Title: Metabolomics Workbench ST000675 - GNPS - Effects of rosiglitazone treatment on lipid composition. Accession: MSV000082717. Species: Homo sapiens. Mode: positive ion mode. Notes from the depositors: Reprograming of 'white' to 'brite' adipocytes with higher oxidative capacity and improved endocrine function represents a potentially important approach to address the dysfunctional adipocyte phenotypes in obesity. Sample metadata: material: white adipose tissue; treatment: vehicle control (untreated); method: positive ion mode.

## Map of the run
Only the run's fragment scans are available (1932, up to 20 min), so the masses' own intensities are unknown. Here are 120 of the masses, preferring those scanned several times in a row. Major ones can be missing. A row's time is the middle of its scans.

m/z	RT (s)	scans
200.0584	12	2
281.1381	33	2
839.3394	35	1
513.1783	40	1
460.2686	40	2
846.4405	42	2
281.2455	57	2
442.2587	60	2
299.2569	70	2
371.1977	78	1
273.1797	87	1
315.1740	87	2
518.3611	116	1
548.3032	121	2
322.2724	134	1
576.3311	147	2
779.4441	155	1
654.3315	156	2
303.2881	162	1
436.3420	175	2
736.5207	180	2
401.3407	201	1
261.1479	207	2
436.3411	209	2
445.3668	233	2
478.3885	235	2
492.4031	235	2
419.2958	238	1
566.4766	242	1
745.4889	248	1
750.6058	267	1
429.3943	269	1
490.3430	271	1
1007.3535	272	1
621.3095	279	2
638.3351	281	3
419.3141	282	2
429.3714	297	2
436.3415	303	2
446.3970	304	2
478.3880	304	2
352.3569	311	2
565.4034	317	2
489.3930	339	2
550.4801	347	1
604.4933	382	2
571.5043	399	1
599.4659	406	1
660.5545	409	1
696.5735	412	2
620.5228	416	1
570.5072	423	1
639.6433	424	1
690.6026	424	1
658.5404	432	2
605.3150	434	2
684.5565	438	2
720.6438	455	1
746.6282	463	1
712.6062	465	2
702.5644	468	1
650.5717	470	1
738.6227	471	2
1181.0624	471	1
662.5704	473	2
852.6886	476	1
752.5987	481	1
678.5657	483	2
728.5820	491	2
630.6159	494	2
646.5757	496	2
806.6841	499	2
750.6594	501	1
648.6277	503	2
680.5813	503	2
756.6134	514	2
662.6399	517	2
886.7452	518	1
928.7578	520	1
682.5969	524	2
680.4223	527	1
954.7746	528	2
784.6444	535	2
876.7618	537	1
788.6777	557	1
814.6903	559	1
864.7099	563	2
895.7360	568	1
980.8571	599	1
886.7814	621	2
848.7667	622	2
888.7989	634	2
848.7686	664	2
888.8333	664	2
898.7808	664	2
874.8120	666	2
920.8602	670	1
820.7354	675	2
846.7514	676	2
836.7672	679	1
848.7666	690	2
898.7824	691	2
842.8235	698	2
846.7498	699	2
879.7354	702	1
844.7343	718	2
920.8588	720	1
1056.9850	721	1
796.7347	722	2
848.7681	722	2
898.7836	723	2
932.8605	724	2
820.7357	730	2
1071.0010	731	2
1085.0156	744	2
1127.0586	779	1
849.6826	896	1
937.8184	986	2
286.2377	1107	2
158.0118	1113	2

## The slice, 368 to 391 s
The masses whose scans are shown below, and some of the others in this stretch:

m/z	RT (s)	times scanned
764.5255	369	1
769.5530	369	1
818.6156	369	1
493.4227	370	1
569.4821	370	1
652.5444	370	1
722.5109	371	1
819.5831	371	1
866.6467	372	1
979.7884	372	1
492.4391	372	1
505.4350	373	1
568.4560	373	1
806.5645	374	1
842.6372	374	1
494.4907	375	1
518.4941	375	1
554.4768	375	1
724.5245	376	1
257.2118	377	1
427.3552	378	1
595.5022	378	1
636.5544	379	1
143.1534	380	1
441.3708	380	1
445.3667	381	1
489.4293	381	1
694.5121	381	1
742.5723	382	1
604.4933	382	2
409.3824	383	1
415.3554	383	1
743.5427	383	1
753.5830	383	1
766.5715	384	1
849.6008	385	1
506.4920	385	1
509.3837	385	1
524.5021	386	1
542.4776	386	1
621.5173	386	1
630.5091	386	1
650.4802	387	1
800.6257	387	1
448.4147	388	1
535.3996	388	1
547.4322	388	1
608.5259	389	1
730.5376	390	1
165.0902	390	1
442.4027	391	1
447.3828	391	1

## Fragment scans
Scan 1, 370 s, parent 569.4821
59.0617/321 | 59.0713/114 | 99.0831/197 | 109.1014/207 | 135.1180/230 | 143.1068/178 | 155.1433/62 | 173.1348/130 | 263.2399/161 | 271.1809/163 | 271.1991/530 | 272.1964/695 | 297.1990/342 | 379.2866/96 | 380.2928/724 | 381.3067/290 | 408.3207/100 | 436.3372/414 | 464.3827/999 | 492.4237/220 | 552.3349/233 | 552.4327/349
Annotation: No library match. No confident formula. Small ions: 135.1180 C10H15+, 109.1014 C8H13+.

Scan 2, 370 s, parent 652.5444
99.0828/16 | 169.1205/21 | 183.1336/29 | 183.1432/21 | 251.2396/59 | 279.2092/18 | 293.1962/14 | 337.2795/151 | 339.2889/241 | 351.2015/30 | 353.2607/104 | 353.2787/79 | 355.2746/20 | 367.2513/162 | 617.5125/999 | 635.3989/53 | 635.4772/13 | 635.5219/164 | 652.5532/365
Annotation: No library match. No confident formula. Precursor loses NH3 to 635.5219, H2O + NH3 to 617.5125.

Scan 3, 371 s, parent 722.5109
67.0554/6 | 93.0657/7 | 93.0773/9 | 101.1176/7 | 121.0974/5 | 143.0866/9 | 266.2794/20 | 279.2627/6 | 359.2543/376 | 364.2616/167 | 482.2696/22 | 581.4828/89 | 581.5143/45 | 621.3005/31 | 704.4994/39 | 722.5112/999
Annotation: The ion is C41H73NO7P+.

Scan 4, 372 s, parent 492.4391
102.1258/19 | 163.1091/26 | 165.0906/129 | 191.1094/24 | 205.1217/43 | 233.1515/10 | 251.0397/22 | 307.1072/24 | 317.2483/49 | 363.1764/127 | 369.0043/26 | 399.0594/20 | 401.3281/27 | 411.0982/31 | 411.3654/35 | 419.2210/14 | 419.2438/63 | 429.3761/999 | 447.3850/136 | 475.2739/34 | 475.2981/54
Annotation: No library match. Formula candidates: C31H58NO3+, score 0.75. Assuming C31H58NO3+: peaks explained: 447.3850 C29H51O3+, 429.3761 C29H49O2+, 205.1217 C13H17O2+, 165.0906 C10H13O2+. Precursor loses C2H7N to 447.3850.

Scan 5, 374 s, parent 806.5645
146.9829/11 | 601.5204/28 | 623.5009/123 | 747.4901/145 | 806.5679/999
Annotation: C44H82NNaO8P+; most likely C44H82NO8P as [M+Na]+. No structure assigned.
Fragment ions: 146.9829 C2H5NaO4P+; 747.4901 C41H73NaO8P+ (loss of C3H9N); 806.5679 C44H82NNaO8P+ (precursor)

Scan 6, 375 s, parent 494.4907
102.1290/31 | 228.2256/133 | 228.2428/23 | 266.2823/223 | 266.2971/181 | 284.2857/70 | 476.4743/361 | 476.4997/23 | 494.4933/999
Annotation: Ion formula probably C32H64NO2+.

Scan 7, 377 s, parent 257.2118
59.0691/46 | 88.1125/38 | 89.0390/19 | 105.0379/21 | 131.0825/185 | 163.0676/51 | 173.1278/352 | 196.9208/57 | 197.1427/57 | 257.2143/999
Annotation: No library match. No confident formula.

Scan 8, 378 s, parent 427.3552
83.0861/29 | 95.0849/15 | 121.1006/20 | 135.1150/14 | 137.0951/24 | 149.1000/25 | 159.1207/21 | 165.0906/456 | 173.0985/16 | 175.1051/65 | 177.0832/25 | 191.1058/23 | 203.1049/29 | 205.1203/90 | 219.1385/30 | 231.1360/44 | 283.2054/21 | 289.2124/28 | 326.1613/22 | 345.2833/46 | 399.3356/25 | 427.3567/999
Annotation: C29H47O2+; most likely C29H46O2 as [M+H]+. No structure assigned. This scan alone may not settle the call.
Fragment ions: 83.0861 C6H11+; 121.1006 C9H13+; 137.0951 C9H13O+; 165.0906 C10H13O2+; 191.1058 C12H15O2+; 219.1385 C14H19O2+; 283.2054 C20H27O+; 427.3567 C29H47O2+ (precursor)
Chance of each structure for C29H46O2 [M+H]+: CC(C)=CCCC(C)=CCCC(C)CCCC1(C)CCc2c(C)c(O)c(C)c(C)c2O1, p=0.27; Cc1c(C)c2c(c(C)c1O)CCC(C)(CCCC(C)CC=CC(C)C=CCC(C)C)O2, p=0.13; C=CC(C(C)CCC=C(C)CCCC(C)C)C1(C)CCc2c(C)c(O)c(C)c(C)c2O1, p=0.05; not listed, p=0.55

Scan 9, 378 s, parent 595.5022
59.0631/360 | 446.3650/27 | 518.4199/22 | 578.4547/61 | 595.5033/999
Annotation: Ion formula probably C35H67N2O5+. This ion alone may not settle the call.

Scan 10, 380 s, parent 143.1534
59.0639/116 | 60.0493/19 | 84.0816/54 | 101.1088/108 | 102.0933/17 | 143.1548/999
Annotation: Ion formula probably C8H19N2+. This ion alone may not settle the call.

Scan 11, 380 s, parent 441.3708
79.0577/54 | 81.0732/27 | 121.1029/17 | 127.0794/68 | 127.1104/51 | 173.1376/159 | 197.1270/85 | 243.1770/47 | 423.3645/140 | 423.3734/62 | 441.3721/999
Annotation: Ion formula probably C30H49O2+.

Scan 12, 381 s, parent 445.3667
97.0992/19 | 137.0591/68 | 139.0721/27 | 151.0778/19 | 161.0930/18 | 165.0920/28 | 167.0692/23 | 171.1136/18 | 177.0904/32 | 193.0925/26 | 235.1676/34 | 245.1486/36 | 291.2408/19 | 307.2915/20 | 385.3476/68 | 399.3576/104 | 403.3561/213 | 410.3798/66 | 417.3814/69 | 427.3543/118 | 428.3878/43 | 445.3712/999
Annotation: Ion formula probably C29H49O3+.
Fragment ions: 137.0591 C8H9O2+; 165.0920 C10H13O2+; 167.0692 C9H11O3+; 177.0904 C11H13O2+; 235.1676 C15H23O2+; 385.3476 C27H45O+ (loss of C2H4O2); 403.3561 C27H47O2+ (loss of C2H2O); 427.3543 C29H47O2+ (loss of H2O); 445.3712 C29H49O3+ (precursor)

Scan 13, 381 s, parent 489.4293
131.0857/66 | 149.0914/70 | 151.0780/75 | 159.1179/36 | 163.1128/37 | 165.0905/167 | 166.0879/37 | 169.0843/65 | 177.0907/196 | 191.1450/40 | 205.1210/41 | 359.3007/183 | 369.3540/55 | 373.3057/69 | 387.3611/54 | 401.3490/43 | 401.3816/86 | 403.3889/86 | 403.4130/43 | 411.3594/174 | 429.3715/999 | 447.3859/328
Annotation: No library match. Formula candidates: C32H57O3+, score 0.82. If right, neutral C32H56O3, [M+H]+. Assuming C32H57O3+: assigned ions: 447.3859 C29H51O3+, 429.3715 C29H49O2+, 411.3594 C29H47O+, 387.3611 C27H47O+, 369.3540 C27H45+, 205.1210 C13H17O2+, 177.0907 C11H13O2+, 165.0905 C10H13O2+, 131.0857 C10H11+. Precursor loses C3H6 to 447.3859.

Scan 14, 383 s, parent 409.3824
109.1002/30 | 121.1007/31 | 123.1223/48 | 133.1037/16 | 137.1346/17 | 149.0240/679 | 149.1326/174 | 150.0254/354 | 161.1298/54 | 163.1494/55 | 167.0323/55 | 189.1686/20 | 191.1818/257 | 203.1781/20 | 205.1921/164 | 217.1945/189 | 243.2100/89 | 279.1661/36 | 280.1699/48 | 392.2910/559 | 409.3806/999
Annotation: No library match. No confident formula. Small ions: 163.1494 C12H19+, 149.1326 C11H17+.

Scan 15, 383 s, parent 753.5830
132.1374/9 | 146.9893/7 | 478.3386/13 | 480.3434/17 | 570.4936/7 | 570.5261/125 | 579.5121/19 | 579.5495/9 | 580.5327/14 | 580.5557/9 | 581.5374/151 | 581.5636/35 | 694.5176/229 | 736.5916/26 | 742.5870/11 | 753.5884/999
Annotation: Tentatively the lipid SM 36:1;O2 (C41H83N2O6P, [M+Na]+).
Fragment ions: 480.3434 C24H51NO6P+; 694.5176 C38H74NNaO6P+ (loss of C3H9N); 753.5884 C41H83N2NaO6P+ (precursor)

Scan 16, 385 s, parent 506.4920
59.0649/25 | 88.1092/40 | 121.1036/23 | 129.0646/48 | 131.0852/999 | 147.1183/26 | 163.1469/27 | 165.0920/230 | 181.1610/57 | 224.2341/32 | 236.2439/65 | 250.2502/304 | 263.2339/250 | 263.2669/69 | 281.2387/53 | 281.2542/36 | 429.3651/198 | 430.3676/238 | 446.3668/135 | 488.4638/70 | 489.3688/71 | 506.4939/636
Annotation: Tentatively the lipid Cer 33:1;O2 (C33H65NO3, [M+H-H2O]+). This ion alone may not settle the call.
Fragment ions: 131.0852 C10H11+; 165.0920 C10H13O2+; 506.4939 C33H64NO2+ (precursor)

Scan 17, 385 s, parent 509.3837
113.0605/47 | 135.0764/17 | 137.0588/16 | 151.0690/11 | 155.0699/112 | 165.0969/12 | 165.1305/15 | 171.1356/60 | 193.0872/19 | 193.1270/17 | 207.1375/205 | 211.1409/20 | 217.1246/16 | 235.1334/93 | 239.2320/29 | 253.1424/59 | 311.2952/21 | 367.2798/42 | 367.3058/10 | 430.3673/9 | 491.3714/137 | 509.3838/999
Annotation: C30H53O6+; most likely C30H52O6 as [M+H]+. No structure assigned.
Fragment ions: 113.0605 C6H9O2+; 137.0588 C8H9O2+; 155.0699 C8H11O3+; 193.0872 C11H13O3+; 207.1375 C13H19O2+; 235.1334 C14H19O3+; 253.1424 C14H21O4+; 311.2952 C20H39O2+; 491.3714 C30H51O5+ (loss of H2O); 509.3838 C30H53O6+ (precursor)

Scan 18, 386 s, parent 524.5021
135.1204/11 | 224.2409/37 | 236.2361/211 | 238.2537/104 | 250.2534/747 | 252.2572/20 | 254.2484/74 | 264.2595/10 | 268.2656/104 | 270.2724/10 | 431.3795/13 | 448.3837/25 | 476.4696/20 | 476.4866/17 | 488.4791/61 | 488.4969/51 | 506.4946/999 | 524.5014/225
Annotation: Tentatively the lipid Cer 33:1;O2 (C33H65NO3, [M+H]+).
Fragment ions: 236.2361 C16H30N+; 238.2537 C16H32N+; 250.2534 C17H32N+; 254.2484 C16H32NO+; 268.2656 C17H34NO+; 488.4791 C33H62NO+ (loss of 2 H2O); 506.4946 C33H64NO2+ (loss of H2O); 524.5014 C33H66NO3+ (precursor)

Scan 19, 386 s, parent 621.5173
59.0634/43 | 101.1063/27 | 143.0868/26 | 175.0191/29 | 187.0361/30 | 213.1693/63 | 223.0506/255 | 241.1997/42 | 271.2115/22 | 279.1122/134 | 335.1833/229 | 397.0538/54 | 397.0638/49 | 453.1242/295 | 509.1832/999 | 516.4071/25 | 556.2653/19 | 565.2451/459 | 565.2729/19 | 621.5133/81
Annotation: Ion formula probably C37H69N2O5+. This ion alone may not settle the call.

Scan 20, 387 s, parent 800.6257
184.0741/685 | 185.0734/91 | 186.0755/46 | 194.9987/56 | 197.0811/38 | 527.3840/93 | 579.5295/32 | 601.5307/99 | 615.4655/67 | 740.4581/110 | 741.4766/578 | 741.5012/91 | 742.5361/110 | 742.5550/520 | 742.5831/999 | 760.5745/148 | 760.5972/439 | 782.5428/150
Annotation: Tentatively the lipid SM 39:4;O3 (C44H83N2O7P, [M+NH4]+). This scan alone may not settle the call.
Fragment ions: 184.0741 C5H15NO4P+; 186.0755 C8H12NO4+; 742.5550 C40H77N3O7P+ (loss of C4H10); 742.5831 C41H81N3O6P+ (loss of C3H6O); 760.5972 C41H83N3O7P+ (loss of C3H4)

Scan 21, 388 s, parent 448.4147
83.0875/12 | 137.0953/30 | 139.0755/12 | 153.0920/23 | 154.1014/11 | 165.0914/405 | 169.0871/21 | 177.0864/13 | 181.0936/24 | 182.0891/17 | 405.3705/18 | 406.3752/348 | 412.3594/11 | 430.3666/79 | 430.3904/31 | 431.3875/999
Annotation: Tentatively alpha-Tocopherol, Cc1c(C)c2c(c(C)c1O)CCC(C)(CCCC(C)CCCC(C)CCCC(C)C)O2 or a related isomer (C29H50O2, [M+NH4]+).
Fragment ions: 165.0914 C10H13O2+; 431.3875 C29H51O2+ (loss of NH3)
Chance of each structure for C29H50O2 [M+NH4]+: alpha-Tocopherol, Cc1c(C)c2c(c(C)c1O)CCC(C)(CCCC(C)CCCC(C)CCCC(C)C)O2, p=0.33; not listed, p=0.67

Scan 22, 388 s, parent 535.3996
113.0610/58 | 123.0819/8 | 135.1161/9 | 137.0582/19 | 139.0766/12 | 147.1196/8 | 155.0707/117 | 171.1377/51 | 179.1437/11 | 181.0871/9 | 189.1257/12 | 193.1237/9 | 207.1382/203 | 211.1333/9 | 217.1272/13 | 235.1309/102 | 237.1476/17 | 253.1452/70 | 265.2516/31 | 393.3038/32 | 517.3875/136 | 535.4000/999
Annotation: C32H55O6+; most likely C32H54O6 as [M+H]+. No structure assigned.
Fragment ions: 135.1161 C10H15+; 139.0766 C8H11O2+; 155.0707 C8H11O3+; 171.1377 C10H19O2+; 179.1437 C12H19O+; 181.0871 C10H13O3+; 193.1237 C12H17O2+; 207.1382 C13H19O2+; 211.1333 C12H19O3+; 237.1476 C14H21O3+; 253.1452 C14H21O4+; 265.2516 C18H33O+; 517.3875 C32H53O5+ (loss of H2O); 535.4000 C32H55O6+ (precursor)

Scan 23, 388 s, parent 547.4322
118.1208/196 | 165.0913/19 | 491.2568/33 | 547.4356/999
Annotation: The ion is C32H60NaO5+. This ion alone may not settle the call.

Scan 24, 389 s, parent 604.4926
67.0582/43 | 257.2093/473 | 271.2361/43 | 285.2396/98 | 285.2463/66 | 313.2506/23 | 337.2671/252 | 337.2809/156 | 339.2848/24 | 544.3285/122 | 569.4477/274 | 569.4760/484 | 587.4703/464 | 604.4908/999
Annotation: Ion formula probably C37H66NO5+.
Fragment ions: 257.2093 C15H29O3+; 285.2463 C20H31N+•; 313.2506 C22H33O+; 569.4760 C37H63NO3+•; 587.4703 C37H63O5+ (loss of NH3); 604.4908 C37H66NO5+ (precursor)

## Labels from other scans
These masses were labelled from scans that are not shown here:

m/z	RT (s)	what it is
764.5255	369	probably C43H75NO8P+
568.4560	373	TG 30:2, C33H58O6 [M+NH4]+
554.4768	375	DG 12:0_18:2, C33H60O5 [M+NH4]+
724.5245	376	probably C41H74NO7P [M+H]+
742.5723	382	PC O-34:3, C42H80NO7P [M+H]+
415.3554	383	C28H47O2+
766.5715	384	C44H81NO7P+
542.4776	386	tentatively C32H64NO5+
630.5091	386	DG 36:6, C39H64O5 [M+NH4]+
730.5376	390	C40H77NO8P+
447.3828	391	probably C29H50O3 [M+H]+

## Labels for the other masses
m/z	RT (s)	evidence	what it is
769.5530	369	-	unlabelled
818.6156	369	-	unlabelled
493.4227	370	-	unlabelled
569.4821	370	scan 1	unlabelled
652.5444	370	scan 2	unlabelled
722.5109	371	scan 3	probably C41H73NO7P+
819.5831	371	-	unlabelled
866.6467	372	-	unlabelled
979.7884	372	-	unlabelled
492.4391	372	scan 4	unlabelled
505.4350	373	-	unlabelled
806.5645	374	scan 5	probably C44H82NO8P [M+Na]+
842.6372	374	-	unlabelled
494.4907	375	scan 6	tentatively C32H64NO2+
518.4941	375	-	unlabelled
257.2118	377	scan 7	unlabelled
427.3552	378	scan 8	probably C29H46O2 [M+H]+
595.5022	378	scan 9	tentatively C35H67N2O5+
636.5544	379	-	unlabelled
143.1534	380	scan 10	tentatively C8H19N2+
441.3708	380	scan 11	tentatively C30H49O2+
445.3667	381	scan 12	tentatively C29H49O3+
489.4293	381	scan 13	unlabelled
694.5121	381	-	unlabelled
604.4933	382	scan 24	tentatively C37H66NO5+
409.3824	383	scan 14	unlabelled
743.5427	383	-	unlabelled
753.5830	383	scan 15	tentatively SM 36:1;O2, C41H83N2O6P [M+Na]+
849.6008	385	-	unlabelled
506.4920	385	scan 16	tentatively Cer 33:1;O2, C33H65NO3 [M+H-H2O]+
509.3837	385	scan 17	probably C30H52O6 [M+H]+
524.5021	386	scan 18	tentatively Cer 33:1;O2, C33H65NO3 [M+H]+
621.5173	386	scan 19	tentatively C37H69N2O5+
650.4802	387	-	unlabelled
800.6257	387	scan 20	tentatively SM 39:4;O3, C44H83N2O7P [M+NH4]+
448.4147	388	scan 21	tentatively alpha-Tocopherol or an isomer, C29H50O2 [M+NH4]+
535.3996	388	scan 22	probably C32H54O6 [M+H]+
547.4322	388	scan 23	probably C32H60NaO5+
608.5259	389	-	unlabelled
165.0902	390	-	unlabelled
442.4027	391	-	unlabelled